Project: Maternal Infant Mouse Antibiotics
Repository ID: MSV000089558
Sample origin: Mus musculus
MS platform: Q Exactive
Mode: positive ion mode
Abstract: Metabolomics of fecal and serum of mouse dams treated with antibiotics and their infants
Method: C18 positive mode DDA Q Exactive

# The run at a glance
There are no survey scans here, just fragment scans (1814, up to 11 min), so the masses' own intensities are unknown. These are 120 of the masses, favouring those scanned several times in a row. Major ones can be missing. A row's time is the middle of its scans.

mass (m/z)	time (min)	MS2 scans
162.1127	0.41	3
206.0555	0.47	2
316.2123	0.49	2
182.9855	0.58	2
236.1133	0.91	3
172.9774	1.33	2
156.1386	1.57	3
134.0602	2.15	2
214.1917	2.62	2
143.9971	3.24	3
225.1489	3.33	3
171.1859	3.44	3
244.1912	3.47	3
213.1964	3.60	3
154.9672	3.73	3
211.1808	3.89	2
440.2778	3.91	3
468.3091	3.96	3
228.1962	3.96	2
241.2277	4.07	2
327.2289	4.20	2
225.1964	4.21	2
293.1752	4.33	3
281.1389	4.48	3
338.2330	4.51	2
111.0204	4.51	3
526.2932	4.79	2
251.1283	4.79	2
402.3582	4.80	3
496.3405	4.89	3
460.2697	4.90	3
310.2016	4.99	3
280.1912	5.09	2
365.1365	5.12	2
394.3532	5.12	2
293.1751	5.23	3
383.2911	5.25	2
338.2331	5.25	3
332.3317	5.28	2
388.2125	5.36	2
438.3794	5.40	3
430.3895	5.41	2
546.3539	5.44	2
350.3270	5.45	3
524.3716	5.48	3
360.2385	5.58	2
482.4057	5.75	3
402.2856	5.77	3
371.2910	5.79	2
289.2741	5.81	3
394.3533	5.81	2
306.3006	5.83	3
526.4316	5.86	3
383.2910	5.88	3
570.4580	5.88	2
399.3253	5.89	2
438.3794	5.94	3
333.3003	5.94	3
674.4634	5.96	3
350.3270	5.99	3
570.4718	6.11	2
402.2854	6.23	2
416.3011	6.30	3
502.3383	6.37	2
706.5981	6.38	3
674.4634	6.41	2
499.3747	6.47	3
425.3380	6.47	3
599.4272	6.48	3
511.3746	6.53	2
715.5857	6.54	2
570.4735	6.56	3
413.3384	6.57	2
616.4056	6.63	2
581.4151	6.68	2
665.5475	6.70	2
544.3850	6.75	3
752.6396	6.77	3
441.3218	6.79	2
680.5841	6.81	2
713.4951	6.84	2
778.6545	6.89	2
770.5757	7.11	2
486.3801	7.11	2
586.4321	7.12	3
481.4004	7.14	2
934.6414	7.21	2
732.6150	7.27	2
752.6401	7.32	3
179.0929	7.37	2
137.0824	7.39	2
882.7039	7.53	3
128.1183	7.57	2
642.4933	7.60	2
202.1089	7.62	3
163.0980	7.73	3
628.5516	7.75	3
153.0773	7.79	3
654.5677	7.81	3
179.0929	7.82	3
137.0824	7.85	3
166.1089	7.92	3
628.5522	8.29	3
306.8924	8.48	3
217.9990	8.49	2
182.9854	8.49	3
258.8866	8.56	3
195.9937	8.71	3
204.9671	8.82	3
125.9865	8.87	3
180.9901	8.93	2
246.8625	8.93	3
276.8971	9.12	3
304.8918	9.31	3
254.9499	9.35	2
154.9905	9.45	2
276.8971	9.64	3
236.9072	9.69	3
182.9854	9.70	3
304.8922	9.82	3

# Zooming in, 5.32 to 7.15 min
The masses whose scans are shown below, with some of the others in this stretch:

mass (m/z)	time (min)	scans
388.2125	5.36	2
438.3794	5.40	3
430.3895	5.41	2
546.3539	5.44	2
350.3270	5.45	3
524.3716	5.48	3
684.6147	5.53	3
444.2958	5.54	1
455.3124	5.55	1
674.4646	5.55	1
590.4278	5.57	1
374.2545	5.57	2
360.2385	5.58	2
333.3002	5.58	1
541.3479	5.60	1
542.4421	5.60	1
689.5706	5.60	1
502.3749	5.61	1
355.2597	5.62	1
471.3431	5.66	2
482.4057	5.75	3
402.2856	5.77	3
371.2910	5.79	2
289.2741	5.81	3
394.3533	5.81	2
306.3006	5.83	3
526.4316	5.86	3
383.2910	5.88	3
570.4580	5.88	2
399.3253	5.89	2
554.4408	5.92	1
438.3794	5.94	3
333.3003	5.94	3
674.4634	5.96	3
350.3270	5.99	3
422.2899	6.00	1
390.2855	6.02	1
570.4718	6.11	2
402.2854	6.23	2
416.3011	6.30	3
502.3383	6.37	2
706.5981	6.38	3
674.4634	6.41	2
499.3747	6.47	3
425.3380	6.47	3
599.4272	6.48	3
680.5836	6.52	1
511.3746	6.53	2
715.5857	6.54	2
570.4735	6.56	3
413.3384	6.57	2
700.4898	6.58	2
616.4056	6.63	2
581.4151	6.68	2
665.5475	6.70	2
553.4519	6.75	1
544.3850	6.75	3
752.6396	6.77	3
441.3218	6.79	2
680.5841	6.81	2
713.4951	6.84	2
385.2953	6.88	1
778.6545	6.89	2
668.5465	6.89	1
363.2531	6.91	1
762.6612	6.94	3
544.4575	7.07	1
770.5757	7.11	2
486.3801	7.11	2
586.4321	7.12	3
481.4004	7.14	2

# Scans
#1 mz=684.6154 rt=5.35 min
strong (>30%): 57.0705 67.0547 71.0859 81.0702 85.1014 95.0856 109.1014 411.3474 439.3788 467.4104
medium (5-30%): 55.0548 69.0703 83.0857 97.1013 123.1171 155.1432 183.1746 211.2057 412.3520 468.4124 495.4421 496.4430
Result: [M+NH4]+ of TG 38:0, C41H78O6 (rule-based lipid annotation).
Peaks: 55.0548 C4H7+ | 57.0705 C4H9+ | 67.0547 C5H7+ | 69.0703 C5H9+ | 71.0859 C5H11+ | 81.0702 C6H9+ | 83.0857 C6H11+ | 85.1014 C6H13+ | 95.0856 C7H11+ | 97.1013 C7H13+ | 109.1014 C8H13+ | 123.1171 C9H15+ | 155.1432 C10H19O+ | 183.1746 C12H23O+ | 211.2057 C14H27O+ | 411.3474 C25H47O4+ | 439.3788 C27H51O4+ | 467.4104 C29H55O4+ | 495.4421 C31H59O4+

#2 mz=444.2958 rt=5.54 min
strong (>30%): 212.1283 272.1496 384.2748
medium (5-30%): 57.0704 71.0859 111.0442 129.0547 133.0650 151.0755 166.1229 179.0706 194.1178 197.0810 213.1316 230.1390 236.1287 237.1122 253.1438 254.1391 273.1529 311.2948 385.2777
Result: Tentative composition C23H42NO7+. The call may need more than this one scan.
Peaks: 57.0704 C4H9+ | 71.0859 C5H11+ | 111.0442 C6H7O2+ | 129.0547 C6H9O3+ | 133.0650 C9H9O+ | 151.0755 C9H11O2+ | 166.1229 C10H16NO+ | 179.0706 C10H11O3+ | 194.1178 C11H16NO2+ | 197.0810 C10H13O4+ | 212.1283 C11H18NO3+ | 230.1390 C11H20NO4+ | 236.1287 C13H18NO3+ | 237.1122 C13H17O4+ | 253.1438 C14H21O4+ | 254.1391 C13H20NO4+ | 272.1496 C13H22NO5+ | 311.2948 C20H39O2+ | 384.2748 C21H38NO5+ (C2H4O2 lost)

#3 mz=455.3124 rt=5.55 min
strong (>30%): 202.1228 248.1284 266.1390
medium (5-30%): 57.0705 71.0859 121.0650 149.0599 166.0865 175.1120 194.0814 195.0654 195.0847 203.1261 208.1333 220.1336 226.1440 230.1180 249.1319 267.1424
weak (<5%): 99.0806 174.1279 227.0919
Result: Small ions: 166.0865 C9H12NO2+, 121.0650 C8H9O+, 71.0859 C5H11+. Formula candidates: C24H43N2O6+, score 0.33.

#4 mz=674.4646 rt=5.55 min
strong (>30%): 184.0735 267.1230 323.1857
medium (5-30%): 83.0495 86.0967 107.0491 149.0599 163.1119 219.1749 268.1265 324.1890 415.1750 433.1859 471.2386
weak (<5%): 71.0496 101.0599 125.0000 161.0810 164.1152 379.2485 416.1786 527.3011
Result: Small ions: 163.1119 C11H15O+, 107.0491 C7H7O+, 86.0967 C5H12N+, 83.0495 C5H7O+. Formula candidates: C39H64NO8+, score 0.33.

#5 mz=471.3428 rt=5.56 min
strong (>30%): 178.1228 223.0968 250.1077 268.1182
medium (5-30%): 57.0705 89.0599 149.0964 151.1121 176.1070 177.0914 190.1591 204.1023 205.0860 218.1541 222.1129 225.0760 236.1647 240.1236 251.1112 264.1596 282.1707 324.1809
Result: Tentative composition C25H47N2O6+.
Peaks: 57.0705 C4H9+ | 149.0964 C10H13O+ | 151.1121 C10H15O+ | 176.1070 C11H14NO+ | 177.0914 C11H13O2+ | 178.1228 C11H16NO+ | 190.1591 C13H20N+ | 204.1023 C12H14NO2+ | 205.0860 C12H13O3+ | 218.1541 C14H20NO+ | 222.1129 C12H16NO3+ | 223.0968 C12H15O4+ | 225.0760 C11H13O5+ | 236.1647 C14H22NO2+ | 240.1236 C12H18NO4+ | 250.1077 C13H16NO4+ | 282.1707 C15H24NO4+

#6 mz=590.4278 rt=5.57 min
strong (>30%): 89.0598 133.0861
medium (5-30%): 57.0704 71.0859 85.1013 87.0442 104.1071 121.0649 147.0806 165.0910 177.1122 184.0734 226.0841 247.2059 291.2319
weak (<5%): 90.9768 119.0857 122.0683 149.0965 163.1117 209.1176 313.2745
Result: [M+NH4]+ of C31H56O9; a weak lead is CCCCCCCCCc1ccc(OCCOCCOCCOCCOCCOCCOCCOCCO)cc1 or something close to it. Likely class: Phenol ethers.
Peaks: 57.0704 C4H9+ | 71.0859 C5H11+ | 85.1013 C6H13+ | 87.0442 C4H7O2+ | 121.0649 C8H9O+ | 147.0806 C10H11O+ | 149.0965 C10H13O+ | 165.0910 C10H13O2+ | 209.1176 C12H17O3+ | 247.2059 C17H27O+ | 291.2319 C19H31O2+
Chance of each structure for C31H56O9 [M+NH4]+: 0.42 CCCCCCCCCc1ccc(OCCOCCOCCOCCOCCOCCOCCOCCO)cc1 | 0.07 CCCCCCC(C)(C)c1ccc(OCCOCCOCCOCCOCCOCCOCCOCCO)cc1 | 0.03 CCC(C)CCC(CC)c1ccc(OCCOCCOCCOCCOCCOCCOCCOCCO)cc1 | 0.48 something else

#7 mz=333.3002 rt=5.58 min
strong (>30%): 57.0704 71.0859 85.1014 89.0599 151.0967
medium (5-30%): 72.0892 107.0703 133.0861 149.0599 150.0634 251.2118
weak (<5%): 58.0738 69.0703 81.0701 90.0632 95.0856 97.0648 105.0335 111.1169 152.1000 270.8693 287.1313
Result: [M+H]+ of C19H40O4; a weak lead is 2-[2-(2-tridecoxyethoxy)ethoxy]ethanol, CCCCCCCCCCCCCOCCOCCOCCO or something close to it. Likely class: Organooxygen compounds.
Peaks: 57.0704 C4H9+ | 69.0703 C5H9+ | 71.0859 C5H11+ | 81.0701 C6H9+ | 85.1014 C6H13+ | 107.0703 C4H11O3+ | 151.0967 C6H15O4+

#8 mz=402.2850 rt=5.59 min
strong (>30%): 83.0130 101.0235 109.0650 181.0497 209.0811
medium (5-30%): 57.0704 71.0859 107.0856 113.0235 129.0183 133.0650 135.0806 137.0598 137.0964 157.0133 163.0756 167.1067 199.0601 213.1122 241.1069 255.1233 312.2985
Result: Small ions: 157.0133 C6H5O5+, 137.0964 C9H13O+, 137.0598 C8H9O2+, 135.0806 C9H11O+, 129.0183 C5H5O4+, 113.0235 C5H5O3+, 109.0650 C7H9O+, 107.0856 C8H11+, 101.0235 C4H5O3+, 83.0130 C4H3O2+, 71.0859 C5H11+, 57.0704 C4H9+.

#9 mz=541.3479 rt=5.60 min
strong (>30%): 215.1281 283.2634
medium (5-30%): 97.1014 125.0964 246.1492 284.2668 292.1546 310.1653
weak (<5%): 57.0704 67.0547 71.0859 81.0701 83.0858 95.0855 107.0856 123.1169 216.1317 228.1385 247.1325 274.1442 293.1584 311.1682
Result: Small ions: 125.0964 C8H13O+, 97.1014 C7H13+. Formula candidates: C28H49N2O8+, score 0.08.

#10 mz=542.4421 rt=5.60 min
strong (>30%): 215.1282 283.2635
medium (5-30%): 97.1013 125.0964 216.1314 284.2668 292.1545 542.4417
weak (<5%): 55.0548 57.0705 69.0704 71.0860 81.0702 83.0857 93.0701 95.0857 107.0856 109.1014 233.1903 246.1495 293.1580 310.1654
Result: Tentative composition C31H60NO6+.
Peaks: 83.0857 C6H11+ | 97.1013 C7H13+ | 125.0964 C8H13O+ | 215.1282 C11H19O4+ | 283.2635 C18H35O2+ | 542.4417 C31H60NO6+ precursor
Chance of each structure for C31H60NO6 [M]+: 0.15 CCCCCCCCCCCCCCCC(=O)OCC[N+](C)(C)CCOC(=O)CCCCCCCC(=O)O (in silico) | 0.85 something else

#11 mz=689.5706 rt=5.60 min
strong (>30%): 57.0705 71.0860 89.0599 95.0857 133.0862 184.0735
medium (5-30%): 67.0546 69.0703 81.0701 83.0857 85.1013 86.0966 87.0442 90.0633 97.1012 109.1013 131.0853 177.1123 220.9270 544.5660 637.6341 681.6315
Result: Small ions: 133.0862 C6H13O3+, 131.0853 C10H11+, 109.1013 C8H13+, 97.1012 C7H13+, 95.0857 C7H11+, 89.0599 C4H9O2+, 87.0442 C4H7O2+, 86.0966 C5H12N+, 85.1013 C6H13+, 83.0857 C6H11+, 81.0701 C6H9+, 71.0860 C5H11+, 69.0703 C5H9+, 67.0546 C5H7+.

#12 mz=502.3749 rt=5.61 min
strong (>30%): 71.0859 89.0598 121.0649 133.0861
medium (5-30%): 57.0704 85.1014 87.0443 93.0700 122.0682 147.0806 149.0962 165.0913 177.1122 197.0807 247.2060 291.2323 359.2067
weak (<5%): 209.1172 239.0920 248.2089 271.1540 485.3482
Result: Ion C27H52NO7+, likely [M+NH4]+ of C27H48O7; structure open. Likely class: Benzene and substituted derivatives.
Peaks: 57.0704 C4H9+ | 71.0859 C5H11+ | 85.1014 C6H13+ | 87.0443 C4H7O2+ | 93.0700 C7H9+ | 121.0649 C8H9O+ | 147.0806 C10H11O+ | 149.0962 C10H13O+ | 165.0913 C10H13O2+ | 197.0807 C10H13O4+ | 209.1172 C12H17O3+ | 239.0920 C12H15O5+ | 247.2060 C17H27O+ | 271.1540 C14H23O5+ | 359.2067 C18H31O7+ | 485.3482 C27H49O7+ (NH3 lost)
Chance of each structure for C27H48O7 [M+NH4]+: 0.21 CCCCCCC(C)(C)c1ccc(OCCOCCOCCOCCOCCOCCO)cc1 | 0.14 CCCCCCCCCc1ccc(OCCOCCOCCOCCOCCOCCO)cc1 | 0.65 something else

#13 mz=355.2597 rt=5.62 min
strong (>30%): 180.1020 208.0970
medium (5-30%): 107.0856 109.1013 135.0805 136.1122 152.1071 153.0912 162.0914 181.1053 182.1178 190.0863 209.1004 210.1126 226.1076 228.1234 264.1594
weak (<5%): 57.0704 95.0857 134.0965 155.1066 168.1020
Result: Ion C19H35N2O4+, likely [M+NH4]+ of C19H31NO4; structure open.
Peaks: 57.0704 C4H9+ | 107.0856 C8H11+ | 109.1013 C8H13+ | 134.0965 C9H12N+ | 135.0805 C9H11O+ | 136.1122 C9H14N+ | 152.1071 C9H14NO+ | 153.0912 C9H13O2+ | 155.1066 C9H15O2+ | 162.0914 C10H12NO+ | 168.1020 C9H14NO2+ | 180.1020 C10H14NO2+ | 182.1178 C10H16NO2+ | 190.0863 C11H12NO2+ | 210.1126 C11H16NO3+ | 226.1076 C11H16NO4+ | 228.1234 C11H18NO4+

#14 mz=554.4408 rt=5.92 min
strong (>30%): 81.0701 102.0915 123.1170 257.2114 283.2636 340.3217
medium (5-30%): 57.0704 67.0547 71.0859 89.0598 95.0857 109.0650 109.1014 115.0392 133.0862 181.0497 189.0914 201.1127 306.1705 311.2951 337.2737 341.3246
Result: Small ions: 133.0862 C6H13O3+, 123.1170 C9H15+, 115.0392 C5H7O3+, 109.1014 C8H13+, 109.0650 C7H9O+, 102.0915 C5H12NO+, 95.0857 C7H11+, 89.0598 C4H9O2+, 81.0701 C6H9+, 71.0859 C5H11+, 67.0547 C5H7+.

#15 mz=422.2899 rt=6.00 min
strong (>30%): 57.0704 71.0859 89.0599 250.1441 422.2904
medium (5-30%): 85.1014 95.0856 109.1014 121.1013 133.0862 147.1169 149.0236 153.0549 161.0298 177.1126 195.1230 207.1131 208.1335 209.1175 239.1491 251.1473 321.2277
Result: Small ions: 153.0549 C8H9O3+, 147.1169 C11H15+, 133.0862 C6H13O3+, 121.1013 C9H13+, 109.1014 C8H13+, 95.0856 C7H11+, 89.0599 C4H9O2+, 85.1014 C6H13+, 71.0859 C5H11+, 57.0704 C4H9+. Formula candidates: C24H40NO5+, score 0.43.

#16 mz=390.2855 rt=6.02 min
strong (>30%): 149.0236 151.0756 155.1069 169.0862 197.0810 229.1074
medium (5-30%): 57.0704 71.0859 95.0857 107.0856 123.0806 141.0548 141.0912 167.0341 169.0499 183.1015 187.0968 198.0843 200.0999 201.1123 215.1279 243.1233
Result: Tentative composition C20H40NO6+. The call may need more than this one scan.
Peaks: 57.0704 C4H9+ | 71.0859 C5H11+ | 95.0857 C7H11+ | 107.0856 C8H11+ | 123.0806 C8H11O+ | 141.0548 C7H9O3+ | 141.0912 C8H13O2+ | 149.0236 C8H5O3+ | 151.0756 C9H11O2+ | 155.1069 C9H15O2+ | 167.0341 C8H7O4+ | 169.0499 C8H9O4+ | 169.0862 C9H13O3+ | 183.1015 C10H15O3+ | 187.0968 C9H15O4+ | 197.0810 C10H13O4+ | 201.1123 C10H17O4+ | 215.1279 C11H19O4+

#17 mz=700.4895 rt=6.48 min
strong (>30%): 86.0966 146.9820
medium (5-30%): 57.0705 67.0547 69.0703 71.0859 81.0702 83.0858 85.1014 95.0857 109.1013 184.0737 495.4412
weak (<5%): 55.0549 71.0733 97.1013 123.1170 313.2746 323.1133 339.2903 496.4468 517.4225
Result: [M+Na]+ of PC 28:0, C36H72NO8P.
Peaks: 57.0705 C4H9+ | 67.0547 C5H7+ | 69.0703 C5H9+ | 71.0859 C5H11+ | 81.0702 C6H9+ | 83.0858 C6H11+ | 85.1014 C6H13+ | 86.0966 C5H12N+ | 95.0857 C7H11+ | 97.1013 C7H13+ | 109.1013 C8H13+ | 146.9820 C2H5NaO4P+ | 495.4412 C31H59O4+ | 517.4225 C31H58NaO4+

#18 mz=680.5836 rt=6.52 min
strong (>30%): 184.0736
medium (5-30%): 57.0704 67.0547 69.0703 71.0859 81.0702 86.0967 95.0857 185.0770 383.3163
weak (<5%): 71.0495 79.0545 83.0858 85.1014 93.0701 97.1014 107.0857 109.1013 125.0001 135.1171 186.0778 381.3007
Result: Small ions: 95.0857 C7H11+, 86.0967 C5H12N+, 81.0702 C6H9+, 71.0859 C5H11+, 69.0703 C5H9+, 67.0547 C5H7+, 57.0704 C4H9+.

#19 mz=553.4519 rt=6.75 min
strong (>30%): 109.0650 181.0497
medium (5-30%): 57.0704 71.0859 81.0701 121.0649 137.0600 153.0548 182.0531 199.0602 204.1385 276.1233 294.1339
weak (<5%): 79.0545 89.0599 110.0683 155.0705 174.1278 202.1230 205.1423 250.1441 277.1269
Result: Small ions: 153.0548 C8H9O3+, 137.0600 C8H9O2+, 121.0649 C8H9O+, 109.0650 C7H9O+, 81.0701 C6H9+, 71.0859 C5H11+, 57.0704 C4H9+.

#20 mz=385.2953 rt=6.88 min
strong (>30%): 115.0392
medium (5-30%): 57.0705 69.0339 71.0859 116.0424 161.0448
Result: Ion C22H41O5+, likely [M+H]+ of C22H40O5; structure open. Likely class: Fatty Acyls.
Peaks: 57.0705 C4H9+ | 69.0339 C4H5O+ | 71.0859 C5H11+ | 115.0392 C5H7O3+ | 161.0448 C6H9O5+

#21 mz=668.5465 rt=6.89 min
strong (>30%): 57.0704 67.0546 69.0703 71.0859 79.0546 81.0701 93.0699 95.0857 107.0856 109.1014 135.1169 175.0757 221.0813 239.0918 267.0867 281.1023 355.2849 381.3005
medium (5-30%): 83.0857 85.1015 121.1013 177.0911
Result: Tentative composition C39H74NO7+. Another ion of the same compound would help confirm this.
Peaks: 57.0704 C4H9+ | 67.0546 C5H7+ | 69.0703 C5H9+ | 71.0859 C5H11+ | 79.0546 C6H7+ | 81.0701 C6H9+ | 83.0857 C6H11+ | 85.1015 C6H13+ | 93.0699 C7H9+ | 95.0857 C7H11+ | 107.0856 C8H11+ | 109.1014 C8H13+ | 121.1013 C9H13+ | 135.1169 C10H15+ | 175.0757 C11H11O2+ | 177.0911 C11H13O2+ | 221.0813 C12H13O4+ | 239.0918 C12H15O5+ | 267.0867 C13H15O6+ | 281.1023 C14H17O6+ | 355.2849 C21H39O4+ | 381.3005 C23H41O4+

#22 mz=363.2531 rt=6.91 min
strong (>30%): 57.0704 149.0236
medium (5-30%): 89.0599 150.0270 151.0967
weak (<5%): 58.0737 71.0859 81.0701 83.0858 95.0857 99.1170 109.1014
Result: [M+H]+ of C22H34O4; a weak lead is Diheptyl phthalate, CCCCCCCOC(=O)c1ccccc1C(=O)OCCCCCCC or something close to it. Likely class: Benzene and substituted derivatives.
Peaks: 57.0704 C4H9+ | 149.0236 C8H5O3+ | 151.0967 C6H15O4+

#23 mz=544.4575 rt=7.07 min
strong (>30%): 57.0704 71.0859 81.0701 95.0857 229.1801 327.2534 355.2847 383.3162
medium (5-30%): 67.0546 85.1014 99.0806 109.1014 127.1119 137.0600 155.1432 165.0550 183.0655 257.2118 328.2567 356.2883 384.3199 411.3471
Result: Ion C31H62NO6+, likely [M+NH4]+ of C31H58O6; structure open. Likely class: Glycerolipids.
Peaks: 57.0704 C4H9+ | 67.0546 C5H7+ | 71.0859 C5H11+ | 81.0701 C6H9+ | 85.1014 C6H13+ | 95.0857 C7H11+ | 99.0806 C6H11O+ | 109.1014 C8H13+ | 127.1119 C8H15O+ | 137.0600 C8H9O2+ | 155.1432 C10H19O+ | 165.0550 C9H9O3+ | 183.0655 C9H11O4+ | 229.1801 C13H25O3+ | 257.2118 C15H29O3+ | 327.2534 C19H35O4+ | 355.2847 C21H39O4+ | 383.3162 C23H43O4+ | 411.3471 C25H47O4+

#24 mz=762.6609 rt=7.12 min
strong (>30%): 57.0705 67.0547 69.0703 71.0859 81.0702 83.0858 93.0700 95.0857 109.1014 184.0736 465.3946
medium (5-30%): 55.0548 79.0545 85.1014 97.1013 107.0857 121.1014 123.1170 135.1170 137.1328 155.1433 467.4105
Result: Level 3: TG 44:3 | C47H84O6 | [M+NH4]+.
Peaks: 55.0548 C4H7+ | 57.0705 C4H9+ | 67.0547 C5H7+ | 69.0703 C5H9+ | 71.0859 C5H11+ | 79.0545 C6H7+ | 81.0702 C6H9+ | 83.0858 C6H11+ | 85.1014 C6H13+ | 93.0700 C7H9+ | 95.0857 C7H11+ | 97.1013 C7H13+ | 107.0857 C8H11+ | 109.1014 C8H13+ | 121.1014 C9H13+ | 123.1170 C9H15+ | 135.1170 C10H15+ | 137.1328 C10H17+ | 155.1433 C10H19O+ | 465.3946 C29H53O4+ | 467.4105 C29H55O4+

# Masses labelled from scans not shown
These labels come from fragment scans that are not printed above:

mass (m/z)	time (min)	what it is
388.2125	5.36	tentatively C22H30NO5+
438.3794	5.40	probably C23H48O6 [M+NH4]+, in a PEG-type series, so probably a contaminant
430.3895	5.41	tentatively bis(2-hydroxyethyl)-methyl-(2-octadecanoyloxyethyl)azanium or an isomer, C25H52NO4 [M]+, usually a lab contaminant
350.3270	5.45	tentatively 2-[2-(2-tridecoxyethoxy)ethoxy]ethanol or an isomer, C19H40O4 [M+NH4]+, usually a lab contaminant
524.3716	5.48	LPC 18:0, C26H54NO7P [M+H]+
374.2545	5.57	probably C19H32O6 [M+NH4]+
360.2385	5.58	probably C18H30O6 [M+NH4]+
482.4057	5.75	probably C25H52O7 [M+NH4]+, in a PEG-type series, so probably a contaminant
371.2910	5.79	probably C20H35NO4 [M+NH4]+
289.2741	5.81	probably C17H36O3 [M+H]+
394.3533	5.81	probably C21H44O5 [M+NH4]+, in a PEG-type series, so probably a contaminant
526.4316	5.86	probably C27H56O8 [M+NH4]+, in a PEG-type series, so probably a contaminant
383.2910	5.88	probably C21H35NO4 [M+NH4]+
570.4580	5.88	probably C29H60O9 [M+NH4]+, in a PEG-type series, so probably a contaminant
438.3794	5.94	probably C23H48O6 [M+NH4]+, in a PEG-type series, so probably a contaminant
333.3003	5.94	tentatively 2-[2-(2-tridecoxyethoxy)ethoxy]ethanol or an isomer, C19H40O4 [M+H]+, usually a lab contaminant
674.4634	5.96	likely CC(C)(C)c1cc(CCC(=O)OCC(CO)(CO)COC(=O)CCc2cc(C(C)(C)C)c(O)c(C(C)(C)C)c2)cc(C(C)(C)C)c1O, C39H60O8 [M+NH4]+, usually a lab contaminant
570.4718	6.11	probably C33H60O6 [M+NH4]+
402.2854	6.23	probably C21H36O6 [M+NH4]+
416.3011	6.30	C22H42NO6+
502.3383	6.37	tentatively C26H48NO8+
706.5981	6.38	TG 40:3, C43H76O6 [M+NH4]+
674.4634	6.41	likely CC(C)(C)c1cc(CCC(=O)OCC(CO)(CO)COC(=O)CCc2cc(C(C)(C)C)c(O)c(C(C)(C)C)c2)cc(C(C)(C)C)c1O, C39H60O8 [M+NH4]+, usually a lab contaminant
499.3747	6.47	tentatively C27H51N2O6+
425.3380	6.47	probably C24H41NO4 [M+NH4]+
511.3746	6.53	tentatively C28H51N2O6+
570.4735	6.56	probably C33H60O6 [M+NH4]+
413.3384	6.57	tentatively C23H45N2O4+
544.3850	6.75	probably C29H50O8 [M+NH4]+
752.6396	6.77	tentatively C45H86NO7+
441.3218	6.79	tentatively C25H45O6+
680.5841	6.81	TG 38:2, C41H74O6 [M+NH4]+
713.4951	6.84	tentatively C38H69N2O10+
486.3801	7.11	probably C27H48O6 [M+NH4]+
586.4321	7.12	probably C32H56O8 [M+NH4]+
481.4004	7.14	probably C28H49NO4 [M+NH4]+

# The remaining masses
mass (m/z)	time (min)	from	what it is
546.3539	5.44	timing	probably [M+Na]+ of the molecule that gives 524.3716 (LPC 18:0)
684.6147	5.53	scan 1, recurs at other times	TG 38:0, C41H78O6 [M+NH4]+ (perhaps background, or a peak's tail)
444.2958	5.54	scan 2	tentatively C23H42NO7+
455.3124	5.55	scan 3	unknown
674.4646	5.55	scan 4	unknown
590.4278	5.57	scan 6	tentatively CCCCCCCCCc1ccc(OCCOCCOCCOCCOCCOCCOCCOCCO)cc1 or an isomer, C31H56O9 [M+NH4]+, usually a lab contaminant
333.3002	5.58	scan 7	tentatively 2-[2-(2-tridecoxyethoxy)ethoxy]ethanol or an isomer, C19H40O4 [M+H]+, usually a lab contaminant
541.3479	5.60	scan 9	unknown
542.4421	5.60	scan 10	tentatively C31H60NO6+
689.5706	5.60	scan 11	unknown
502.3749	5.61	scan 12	probably C27H48O7 [M+NH4]+, in a PEG-type series, so probably a contaminant
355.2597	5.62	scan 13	probably C19H31NO4 [M+NH4]+
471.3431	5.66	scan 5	tentatively C25H47N2O6+
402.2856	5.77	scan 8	unknown
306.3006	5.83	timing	probably [M+NH4]+ of the molecule that gives 289.2741 (C17H36O3)
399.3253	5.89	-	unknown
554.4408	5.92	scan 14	unknown
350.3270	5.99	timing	probably [M+NH4]+ of the molecule that gives 333.3003 (tentatively 2-[2-(2-tridecoxyethoxy)ethoxy]ethanol or an isomer), usually a lab contaminant
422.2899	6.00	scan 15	unknown
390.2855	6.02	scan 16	tentatively C20H40NO6+
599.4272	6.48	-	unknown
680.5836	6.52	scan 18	unknown
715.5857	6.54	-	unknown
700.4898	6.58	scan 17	PC 28:0, C36H72NO8P [M+Na]+
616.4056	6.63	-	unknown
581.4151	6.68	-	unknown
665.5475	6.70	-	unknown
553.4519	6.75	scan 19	unknown
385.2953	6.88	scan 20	probably C22H40O5 [M+H]+
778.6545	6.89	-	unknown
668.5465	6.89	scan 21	tentatively C39H74NO7+
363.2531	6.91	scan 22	tentatively Diheptyl phthalate or an isomer, C22H34O4 [M+H]+, usually a lab contaminant
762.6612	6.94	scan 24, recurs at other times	TG 44:3, C47H84O6 [M+NH4]+ (perhaps background, or a peak's tail)
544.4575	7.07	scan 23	probably C31H58O6 [M+NH4]+
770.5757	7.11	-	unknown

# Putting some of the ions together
- At 5.48 min, 2 masses probably come from one molecule, LPC 18:0 (C26H54NO7P): 524.3716 [M+H]+ and 546.3539 [M+Na]+.
- At 5.81 min, 2 masses probably come from one molecule, C17H36O3: 289.2741 [M+H]+ and 306.3006 [M+NH4]+.
- At 5.94 min, 2 masses probably come from one molecule, tentatively 2-[2-(2-tridecoxyethoxy)ethoxy]ethanol or an isomer (C19H40O4), usually a lab contaminant: 333.3003 [M+H]+ and 350.3270 [M+NH4]+.